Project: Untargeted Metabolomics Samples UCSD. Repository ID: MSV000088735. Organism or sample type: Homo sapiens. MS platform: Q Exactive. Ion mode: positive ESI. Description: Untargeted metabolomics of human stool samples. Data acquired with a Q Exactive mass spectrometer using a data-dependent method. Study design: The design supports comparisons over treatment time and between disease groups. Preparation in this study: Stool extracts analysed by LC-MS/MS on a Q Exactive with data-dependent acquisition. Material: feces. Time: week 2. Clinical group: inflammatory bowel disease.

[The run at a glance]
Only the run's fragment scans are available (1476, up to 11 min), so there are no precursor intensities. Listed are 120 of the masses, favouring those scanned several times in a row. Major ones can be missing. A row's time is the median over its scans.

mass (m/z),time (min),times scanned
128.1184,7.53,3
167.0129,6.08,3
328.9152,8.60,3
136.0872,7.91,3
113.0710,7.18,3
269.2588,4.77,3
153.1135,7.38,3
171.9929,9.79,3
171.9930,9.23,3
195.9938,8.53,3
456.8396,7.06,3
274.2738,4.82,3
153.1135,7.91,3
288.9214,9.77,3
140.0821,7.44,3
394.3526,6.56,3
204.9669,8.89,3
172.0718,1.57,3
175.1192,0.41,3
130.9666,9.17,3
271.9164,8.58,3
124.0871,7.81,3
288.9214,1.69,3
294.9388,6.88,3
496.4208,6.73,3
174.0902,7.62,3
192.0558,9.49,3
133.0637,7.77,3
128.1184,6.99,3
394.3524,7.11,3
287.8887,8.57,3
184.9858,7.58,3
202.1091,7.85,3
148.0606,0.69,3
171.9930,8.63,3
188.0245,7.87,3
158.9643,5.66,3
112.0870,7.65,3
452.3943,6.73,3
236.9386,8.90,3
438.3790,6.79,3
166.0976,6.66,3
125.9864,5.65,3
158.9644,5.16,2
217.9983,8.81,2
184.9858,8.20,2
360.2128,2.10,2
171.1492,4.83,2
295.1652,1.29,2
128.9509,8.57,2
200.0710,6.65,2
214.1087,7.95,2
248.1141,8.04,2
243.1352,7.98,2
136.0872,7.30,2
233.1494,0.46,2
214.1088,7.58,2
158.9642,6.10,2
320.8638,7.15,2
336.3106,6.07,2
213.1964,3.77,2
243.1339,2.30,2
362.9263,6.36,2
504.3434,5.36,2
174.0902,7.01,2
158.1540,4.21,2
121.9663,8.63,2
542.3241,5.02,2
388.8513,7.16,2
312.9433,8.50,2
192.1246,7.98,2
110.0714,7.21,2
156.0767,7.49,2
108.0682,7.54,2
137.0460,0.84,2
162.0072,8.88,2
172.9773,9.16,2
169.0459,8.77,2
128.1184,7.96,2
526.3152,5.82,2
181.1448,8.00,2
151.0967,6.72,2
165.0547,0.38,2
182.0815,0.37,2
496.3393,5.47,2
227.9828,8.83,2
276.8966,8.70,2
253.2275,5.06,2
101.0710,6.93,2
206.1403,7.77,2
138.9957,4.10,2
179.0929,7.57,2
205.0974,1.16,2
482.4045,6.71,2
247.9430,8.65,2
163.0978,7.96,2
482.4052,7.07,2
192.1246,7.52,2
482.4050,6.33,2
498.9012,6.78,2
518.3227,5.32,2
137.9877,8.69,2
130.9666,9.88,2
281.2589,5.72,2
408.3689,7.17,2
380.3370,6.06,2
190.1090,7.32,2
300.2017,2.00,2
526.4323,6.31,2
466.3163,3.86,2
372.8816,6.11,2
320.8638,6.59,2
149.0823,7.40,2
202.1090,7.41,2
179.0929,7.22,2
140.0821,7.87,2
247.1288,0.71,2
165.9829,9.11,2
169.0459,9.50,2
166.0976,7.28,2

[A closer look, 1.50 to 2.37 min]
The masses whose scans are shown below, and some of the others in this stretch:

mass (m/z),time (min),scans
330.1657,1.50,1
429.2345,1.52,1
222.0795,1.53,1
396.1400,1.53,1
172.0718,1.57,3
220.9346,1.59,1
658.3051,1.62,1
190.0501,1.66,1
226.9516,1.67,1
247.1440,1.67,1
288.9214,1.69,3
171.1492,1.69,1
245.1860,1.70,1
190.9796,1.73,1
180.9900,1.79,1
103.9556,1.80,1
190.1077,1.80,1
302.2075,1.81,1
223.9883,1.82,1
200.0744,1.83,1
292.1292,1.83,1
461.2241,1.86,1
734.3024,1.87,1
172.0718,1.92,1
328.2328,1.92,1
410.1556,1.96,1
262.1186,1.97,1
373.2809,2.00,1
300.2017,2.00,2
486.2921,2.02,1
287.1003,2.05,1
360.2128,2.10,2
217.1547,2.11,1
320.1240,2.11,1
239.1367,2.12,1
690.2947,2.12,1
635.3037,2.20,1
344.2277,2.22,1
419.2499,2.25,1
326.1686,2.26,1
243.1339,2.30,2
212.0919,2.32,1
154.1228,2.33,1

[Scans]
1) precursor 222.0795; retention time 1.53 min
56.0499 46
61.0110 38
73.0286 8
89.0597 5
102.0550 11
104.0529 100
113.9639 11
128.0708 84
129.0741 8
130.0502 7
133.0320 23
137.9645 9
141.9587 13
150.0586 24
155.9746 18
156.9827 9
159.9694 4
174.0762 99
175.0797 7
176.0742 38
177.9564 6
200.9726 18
Tentatively N-lactoyl-Methionine, CSCCC(NC(=O)C(C)O)C(=O)O or a related isomer (C8H15NO4S, [M+H]+). Likely class: Carboxylic acids and derivatives.
Structure candidates for C8H15NO4S [M+H]+, most likely first:
  0.35 N-lactoyl-Methionine, CSCCC(NC(=O)C(C)O)C(=O)O
  0.65 none of these
Peak formulas, by exact mass:
  176.0742 C7H14NO2S+ (loss of CH2O2)
  174.0762 C7H12NO4+ (loss of CH4S)
  150.0586 C5H12NO2S+ (loss of C3H4O2)
  133.0320 C5H9O2S+ (loss of C3H7NO2)
  130.0502 C5H8NO3+ (loss of C3H8OS)
  128.0708 C6H10NO2+ (loss of C2H6O2S)
  113.9639 C3NO2S+
  104.0529 C4H10NS+ (loss of C4H6O4)
  102.0550 C4H8NO2+ (loss of C4H8O2S)
  89.0597 C4H9O2+ (loss of C4H7NO2S)
  73.0286 C3H5O2+ (loss of C5H11NO2S)
  61.0110 C2H5S+ (loss of C6H11NO4)
  56.0499 C3H6N+ (loss of C5H10O4S)

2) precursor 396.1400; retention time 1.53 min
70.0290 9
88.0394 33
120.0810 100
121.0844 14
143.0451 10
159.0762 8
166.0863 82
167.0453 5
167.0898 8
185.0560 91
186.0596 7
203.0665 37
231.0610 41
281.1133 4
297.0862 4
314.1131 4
Tentatively Asp-Asp-Phe, NC(CC(=O)O)C(=O)NC(CC(=O)O)C(=O)NC(Cc1ccccc1)C(=O)O or a related isomer (C17H21N3O8, [M+H]+). Likely class: Polypeptides.
Peak formulas, by exact mass:
  314.1131 C16H16N3O4+
  297.0862 C16H13N2O4+
  281.1133 C13H17N2O5+ (loss of C4H5NO3)
  231.0610 C8H11N2O6+ (loss of C9H11NO2)
  203.0665 C7H11N2O5+ (loss of C10H11NO3)
  185.0560 C7H9N2O4+
  167.0453 C7H7N2O3+
  166.0863 C9H12NO2+
  159.0762 C6H11N2O3+
  143.0451 C5H7N2O3+
  120.0810 C8H10N+
  88.0394 C3H6NO2+
  70.0290 C3H4NO+

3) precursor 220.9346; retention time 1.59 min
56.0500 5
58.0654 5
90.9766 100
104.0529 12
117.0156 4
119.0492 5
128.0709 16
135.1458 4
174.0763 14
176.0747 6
No confident formula. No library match.

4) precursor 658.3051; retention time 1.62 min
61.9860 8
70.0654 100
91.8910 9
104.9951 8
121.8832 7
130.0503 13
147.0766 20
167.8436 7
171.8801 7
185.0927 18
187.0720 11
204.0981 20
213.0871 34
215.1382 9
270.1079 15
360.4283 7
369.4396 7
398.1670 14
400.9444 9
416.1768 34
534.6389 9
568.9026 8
Tentatively CC(C)CC(NC(=O)C(N)CCC(=O)O)C(=O)N1CCCC1C(=O)NC(CC(=O)O)C(=O)NCC(=O)NC(CCC(N)=O)C(=O)O or a related isomer (C27H43N7O12, [M+H]+).
Structure candidates for C27H43N7O12 [M+H]+, most likely first:
  0.38 CC(C)CC(NC(=O)C(N)CCC(=O)O)C(=O)N1CCCC1C(=O)NC(CC(=O)O)C(=O)NCC(=O)NC(CCC(N)=O)C(=O)O
  0.07 CCC(C)C(NC(=O)C(N)CCC(=O)O)C(=O)N1CCCC1C(=O)NC(CC(=O)O)C(=O)NCC(=O)NC(CCC(N)=O)C(=O)O (in silico)
  0.55 none of these
Peak formulas, by exact mass:
  270.1079 C11H16N3O5+
  213.0871 C9H13N2O4+
  204.0981 C7H14N3O4+
  185.0927 C8H13N2O3+
  147.0766 C5H11N2O3+
  130.0503 C5H8NO3+
  70.0654 C4H8N+

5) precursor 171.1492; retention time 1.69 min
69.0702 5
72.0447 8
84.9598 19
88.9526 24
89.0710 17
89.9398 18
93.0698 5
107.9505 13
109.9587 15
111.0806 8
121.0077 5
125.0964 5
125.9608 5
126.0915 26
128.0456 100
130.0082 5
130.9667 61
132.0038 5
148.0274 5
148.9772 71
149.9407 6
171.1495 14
Tentative composition C9H19N2O+. This spectrum alone may not be enough to confirm it. Much of the strong signal is not assigned to this ion.

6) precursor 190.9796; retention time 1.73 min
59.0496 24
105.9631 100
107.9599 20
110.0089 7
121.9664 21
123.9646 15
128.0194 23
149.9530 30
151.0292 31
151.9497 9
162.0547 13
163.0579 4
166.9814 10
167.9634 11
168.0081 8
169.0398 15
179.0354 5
Reads as inorganic or metal-containing ion. This scan alone may not settle the call.

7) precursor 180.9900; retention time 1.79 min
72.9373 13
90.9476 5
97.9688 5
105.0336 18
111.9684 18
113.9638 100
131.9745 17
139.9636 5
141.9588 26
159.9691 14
Reads as inorganic or metal-containing ion.

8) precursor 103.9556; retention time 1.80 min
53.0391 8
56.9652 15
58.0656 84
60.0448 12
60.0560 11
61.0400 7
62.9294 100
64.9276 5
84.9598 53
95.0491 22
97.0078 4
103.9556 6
No confident formula. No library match.

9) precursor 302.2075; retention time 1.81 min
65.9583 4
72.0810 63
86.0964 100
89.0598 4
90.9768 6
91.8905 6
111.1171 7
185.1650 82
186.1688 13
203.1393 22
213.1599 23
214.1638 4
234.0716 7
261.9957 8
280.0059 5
Tentatively Ile-Val-Ala, CCC(C)C(N)C(=O)NC(C(=O)NC(C)C(=O)O)C(C)C or a related isomer (C14H27N3O4, [M+H]+).
Structure candidates for C14H27N3O4 [M+H]+, most likely first:
  0.19 Ile-Val-Ala, CCC(C)C(N)C(=O)NC(C(=O)NC(C)C(=O)O)C(C)C
  0.04 Val-Ile-Ala, CCC(C)C(NC(=O)C(N)C(C)C)C(=O)NC(C)C(=O)O
  0.03 Leu-Val-Ala, CC(C)CC(N)C(=O)NC(C(=O)NC(C)C(=O)O)C(C)C
  0.74 none of these
Peak formulas, by exact mass:
  213.1599 C11H21N2O2+ (loss of C3H7NO2)
  203.1393 C9H19N2O3+ (loss of C5H9NO)
  185.1650 C10H21N2O+ (loss of C4H7NO3)
  111.1171 C8H15+ (loss of C6H13N3O4)
  86.0964 C5H12N+
  72.0810 C4H10N+

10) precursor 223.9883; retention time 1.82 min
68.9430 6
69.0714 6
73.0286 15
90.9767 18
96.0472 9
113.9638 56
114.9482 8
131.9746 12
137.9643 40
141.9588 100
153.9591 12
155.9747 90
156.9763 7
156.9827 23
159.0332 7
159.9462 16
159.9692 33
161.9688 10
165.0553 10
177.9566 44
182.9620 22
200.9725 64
Reads as inorganic or metal-containing ion.

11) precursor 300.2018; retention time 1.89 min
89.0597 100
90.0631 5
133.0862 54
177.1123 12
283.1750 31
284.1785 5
[M+NH4]+ of C12H26O7; best candidate, uncertain: Hexaethylene glycol, OCCOCCOCCOCCOCCOCCO. Likely class: Organooxygen compounds.
Structure candidates for C12H26O7 [M+NH4]+, most likely first:
  0.68 Hexaethylene glycol, OCCOCCOCCOCCOCCOCCO
  0.32 none of these
Peak formulas, by exact mass:
  283.1750 C12H27O7+ (loss of NH3)
  133.0862 C6H13O3+
  89.0597 C4H9O2+

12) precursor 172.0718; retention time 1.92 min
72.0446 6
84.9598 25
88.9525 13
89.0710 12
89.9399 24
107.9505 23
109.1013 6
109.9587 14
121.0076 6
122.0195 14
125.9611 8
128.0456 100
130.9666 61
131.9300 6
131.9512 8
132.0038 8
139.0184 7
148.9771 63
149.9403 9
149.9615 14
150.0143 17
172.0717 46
[M+H]+ of C6H9N3O3, probably Metronidazole, Cc1ncc([N+](=O)[O-])n1CCO. Much of the strong signal is not assigned to this ion.

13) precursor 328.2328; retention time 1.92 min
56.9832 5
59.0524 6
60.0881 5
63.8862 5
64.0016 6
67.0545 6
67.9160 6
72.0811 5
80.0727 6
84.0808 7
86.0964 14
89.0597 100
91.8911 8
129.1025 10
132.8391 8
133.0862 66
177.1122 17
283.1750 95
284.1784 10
[M+NH4]+ of C14H30O7; best candidate, uncertain: CCOCCOCCOCCOCCOCCOCCO. Likely class: Organooxygen compounds.
Structure candidates for C14H30O7 [M+NH4]+, most likely first:
  0.60 CCOCCOCCOCCOCCOCCOCCO
  0.40 none of these
Peak formulas, by exact mass:
  283.1750 C12H27O7+ (loss of C2H7N)
  177.1122 C8H17O4+
  133.0862 C6H13O3+
  89.0597 C4H9O2+
  67.0545 C5H7+

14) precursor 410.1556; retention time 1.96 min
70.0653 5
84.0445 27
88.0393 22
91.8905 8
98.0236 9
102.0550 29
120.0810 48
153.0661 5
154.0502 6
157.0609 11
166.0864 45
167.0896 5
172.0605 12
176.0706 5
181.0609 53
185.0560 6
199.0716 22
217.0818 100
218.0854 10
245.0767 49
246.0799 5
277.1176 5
Tentatively Asp-Glu-Phe, NC(CC(=O)O)C(=O)NC(CCC(=O)O)C(=O)NC(Cc1ccccc1)C(=O)O or a related isomer (C18H23N3O8, [M+H]+). Likely class: Polypeptides.
Peak formulas, by exact mass:
  277.1176 C14H17N2O4+ (loss of C4H7NO4)
  245.0767 C9H13N2O6+ (loss of C9H11NO2)
  217.0818 C8H13N2O5+ (loss of C10H11NO3)
  199.0716 C8H11N2O4+
  185.0560 C7H9N2O4+
  181.0609 C8H9N2O3+
  176.0706 C10H10NO2+
  172.0605 C7H10NO4+
  166.0864 C9H12NO2+
  157.0609 C6H9N2O3+
  154.0502 C7H8NO3+
  153.0661 C7H9N2O2+
  120.0810 C8H10N+
  102.0550 C4H8NO2+
  98.0236 C4H4NO2+
  88.0393 C3H6NO2+
  84.0445 C4H6NO+
  70.0653 C4H8N+

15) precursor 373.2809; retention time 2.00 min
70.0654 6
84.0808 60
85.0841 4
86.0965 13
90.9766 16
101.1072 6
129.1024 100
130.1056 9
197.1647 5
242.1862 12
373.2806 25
Tentatively Leu-Lys-Leu, CC(C)CC(N)C(=O)NC(CCCCN)C(=O)NC(CC(C)C)C(=O)O or a related isomer (C18H36N4O4, [M+H]+). Likely class: Polypeptides.
Peak formulas, by exact mass:
  373.2806 precursor
  242.1862 C12H24N3O2+ (loss of C6H13NO2)
  197.1647 C11H21N2O+ (loss of C7H16N2O3)
  129.1024 C6H13N2O+
  101.1072 C5H13N2+
  86.0965 C5H12N+
  84.0808 C5H10N+
  70.0654 C4H8N+

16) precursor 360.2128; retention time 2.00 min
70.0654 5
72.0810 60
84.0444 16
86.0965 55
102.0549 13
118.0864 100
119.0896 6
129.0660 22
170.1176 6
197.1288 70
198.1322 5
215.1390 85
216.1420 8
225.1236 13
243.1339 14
Tentatively Glu-Ile-Val, CCC(C)C(NC(=O)C(N)CCC(=O)O)C(=O)NC(C(=O)O)C(C)C or a related isomer (C16H29N3O6, [M+H]+). Likely class: Polypeptides.
Structure candidates for C16H29N3O6 [M+H]+, most likely first:
  0.34 Glu-Ile-Val, CCC(C)C(NC(=O)C(N)CCC(=O)O)C(=O)NC(C(=O)O)C(C)C
  0.09 Glu-Leu-Val, CC(C)CC(NC(=O)C(N)CCC(=O)O)C(=O)NC(C(=O)O)C(C)C
  0.57 none of these
Peak formulas, by exact mass:
  243.1339 C11H19N2O4+ (loss of C5H11NO2)
  225.1236 C11H17N2O3+ (loss of C5H13NO3)
  215.1390 C10H19N2O3+ (loss of C6H11NO3)
  197.1288 C10H17N2O2+ (loss of C6H13NO4)
  170.1176 C9H16NO2+ (loss of C7H14N2O4)
  129.0660 C5H9N2O2+
  118.0864 C5H12NO2+
  102.0549 C4H8NO2+
  86.0965 C5H12N+
  84.0444 C4H6NO+
  72.0810 C4H10N+
  70.0654 C4H8N+

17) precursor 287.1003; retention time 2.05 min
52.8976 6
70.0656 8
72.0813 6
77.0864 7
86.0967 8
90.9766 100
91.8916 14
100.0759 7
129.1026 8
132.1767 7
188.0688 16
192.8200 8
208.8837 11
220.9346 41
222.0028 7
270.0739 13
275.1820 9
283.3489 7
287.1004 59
Composition C13H16N2NaO4+; not identified further. This scan alone may not settle the call. Much of the strong signal is not assigned to this ion.

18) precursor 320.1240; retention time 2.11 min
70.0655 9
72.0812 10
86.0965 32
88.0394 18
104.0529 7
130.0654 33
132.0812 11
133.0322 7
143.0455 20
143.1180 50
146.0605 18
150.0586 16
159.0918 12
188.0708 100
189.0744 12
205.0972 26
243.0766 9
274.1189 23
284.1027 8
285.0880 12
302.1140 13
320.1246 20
Tentatively aspartyltryptophan, NC(CC(=O)O)C(=O)NC(Cc1c[nH]c2ccccc12)C(=O)O or a related isomer (C15H17N3O5, [M+H]+). Likely class: Carboxylic acids and derivatives.
Peak formulas, by exact mass:
  320.1246 precursor
  302.1140 C15H16N3O4+ (loss of H2O)
  285.0880 C15H13N2O4+ (loss of H2O + NH3)
  284.1027 C15H14N3O3+ (loss of 2 H2O)
  274.1189 C14H16N3O3+ (loss of CH2O2)
  243.0766 C13H11N2O3+ (loss of C2H7NO2)
  205.0972 C11H13N2O2+ (loss of C4H5NO3)
  188.0708 C11H10NO2+ (loss of C4H8N2O3)
  159.0918 C10H11N2+ (loss of C5H7NO5)
  146.0605 C9H8NO+ (loss of C6H10N2O4)
  143.0455 C5H7N2O3+ (loss of C10H11NO2)
  132.0812 C9H10N+ (loss of C6H8N2O5)
  130.0654 C9H8N+ (loss of C6H10N2O5)
  88.0394 C3H6NO2+
  86.0965 C5H12N+
  72.0812 C4H10N+
  70.0655 C4H8N+

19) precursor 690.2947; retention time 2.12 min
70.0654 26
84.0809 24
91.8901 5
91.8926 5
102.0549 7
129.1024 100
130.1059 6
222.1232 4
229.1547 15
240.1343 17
Low-mass fragments fit 129.1024 C6H13N2O+, 102.0549 C4H8NO2+, 84.0809 C5H10N+, 70.0654 C4H8N+. No confident formula. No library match.

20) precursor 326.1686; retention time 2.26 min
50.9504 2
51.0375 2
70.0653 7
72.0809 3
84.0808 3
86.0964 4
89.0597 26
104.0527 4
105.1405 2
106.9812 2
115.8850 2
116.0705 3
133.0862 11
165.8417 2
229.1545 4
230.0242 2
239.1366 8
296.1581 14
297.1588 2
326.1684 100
C13H25N3NaO5+; most likely C13H25N3O5 as [M+Na]+. No structure assigned. This scan alone may not settle the call.
Peak formulas, by exact mass:
  326.1684 precursor
  296.1581 C12H23N3NaO4+ (loss of CH2O)
  239.1366 C10H20N2NaO3+ (loss of C3H5NO2)
  229.1545 C11H21N2O3+ (loss of C2H4NNaO2)
  133.0862 C6H13O3+ (loss of C7H12N3NaO2)
  116.0705 C5H10NO2+
  89.0597 C4H9O2+
  86.0964 C5H12N+
  84.0808 C5H10N+
  72.0809 C4H10N+
  70.0653 C4H8N+

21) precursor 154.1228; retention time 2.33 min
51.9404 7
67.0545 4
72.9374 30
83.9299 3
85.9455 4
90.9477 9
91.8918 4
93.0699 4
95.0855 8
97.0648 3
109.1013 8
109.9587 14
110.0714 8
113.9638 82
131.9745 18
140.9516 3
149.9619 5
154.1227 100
Reads as inorganic or metal-containing ion.

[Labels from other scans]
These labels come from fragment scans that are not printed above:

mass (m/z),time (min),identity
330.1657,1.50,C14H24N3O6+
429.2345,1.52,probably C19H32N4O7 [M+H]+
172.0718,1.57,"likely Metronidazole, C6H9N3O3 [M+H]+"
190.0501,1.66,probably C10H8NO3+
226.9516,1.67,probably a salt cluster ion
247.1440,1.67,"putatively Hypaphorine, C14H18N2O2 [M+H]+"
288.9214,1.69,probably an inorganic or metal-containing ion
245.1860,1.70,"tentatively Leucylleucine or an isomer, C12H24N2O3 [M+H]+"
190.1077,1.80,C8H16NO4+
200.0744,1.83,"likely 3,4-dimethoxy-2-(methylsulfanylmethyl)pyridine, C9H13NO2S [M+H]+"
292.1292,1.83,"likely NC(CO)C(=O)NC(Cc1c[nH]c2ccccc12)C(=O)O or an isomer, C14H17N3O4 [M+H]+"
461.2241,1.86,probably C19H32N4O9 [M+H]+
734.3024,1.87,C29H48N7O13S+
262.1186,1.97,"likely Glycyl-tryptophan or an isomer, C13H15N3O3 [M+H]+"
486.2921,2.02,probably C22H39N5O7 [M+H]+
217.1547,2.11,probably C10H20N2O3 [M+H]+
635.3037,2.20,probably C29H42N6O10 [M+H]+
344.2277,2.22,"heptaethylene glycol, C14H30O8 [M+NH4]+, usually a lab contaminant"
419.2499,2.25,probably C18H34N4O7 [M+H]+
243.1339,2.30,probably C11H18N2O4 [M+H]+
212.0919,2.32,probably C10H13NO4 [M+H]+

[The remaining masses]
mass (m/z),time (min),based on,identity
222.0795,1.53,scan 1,"tentatively N-lactoyl-Methionine or an isomer, C8H15NO4S [M+H]+"
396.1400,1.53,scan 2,"tentatively Asp-Asp-Phe or an isomer, C17H21N3O8 [M+H]+"
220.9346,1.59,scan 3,no label
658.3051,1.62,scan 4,"tentatively CC(C)CC(NC(=O)C(N)CCC(=O)O)C(=O)N1CCCC1C(=O)NC(CC(=O)O)C(=O)NCC(=O)NC(CCC(N)=O)C(=O)O or an isomer, C27H43N7O12 [M+H]+"
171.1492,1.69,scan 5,tentatively C9H19N2O+ (the spectrum may be mixed)
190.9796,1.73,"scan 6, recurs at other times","probably an inorganic or metal-containing ion (perhaps background, or a peak's tail)"
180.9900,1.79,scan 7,probably an inorganic or metal-containing ion
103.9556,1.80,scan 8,no label
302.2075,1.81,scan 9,"tentatively Ile-Val-Ala or an isomer, C14H27N3O4 [M+H]+"
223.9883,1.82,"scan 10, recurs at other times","probably an inorganic or metal-containing ion (perhaps background, or a peak's tail)"
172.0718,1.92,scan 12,"likely Metronidazole, C6H9N3O3 [M+H]+ (the spectrum may be mixed)"
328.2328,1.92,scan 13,"tentatively CCOCCOCCOCCOCCOCCOCCO, C14H30O7 [M+NH4]+, usually a lab contaminant"
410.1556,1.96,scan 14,"tentatively Asp-Glu-Phe or an isomer, C18H23N3O8 [M+H]+"
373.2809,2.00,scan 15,"tentatively Leu-Lys-Leu or an isomer, C18H36N4O4 [M+H]+"
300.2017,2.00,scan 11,"tentatively Hexaethylene glycol, C12H26O7 [M+NH4]+, usually a lab contaminant"
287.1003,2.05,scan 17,probably C13H16N2NaO4+ (the spectrum may be mixed)
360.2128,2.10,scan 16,"tentatively Glu-Ile-Val or an isomer, C16H29N3O6 [M+H]+"
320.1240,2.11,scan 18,"tentatively aspartyltryptophan or an isomer, C15H17N3O5 [M+H]+"
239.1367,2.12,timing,probably [M+Na]+ of the molecule that gives 217.1547 (C10H20N2O3)
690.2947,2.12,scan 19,no label
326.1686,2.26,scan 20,probably C13H25N3O5 [M+Na]+
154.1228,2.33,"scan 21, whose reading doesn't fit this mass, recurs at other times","no label (perhaps background, or a peak's tail)"

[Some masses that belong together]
- At 2.11 min, 2 masses probably come from one molecule, C10H20N2O3: 217.1547 [M+H]+ and 239.1367 [M+Na]+.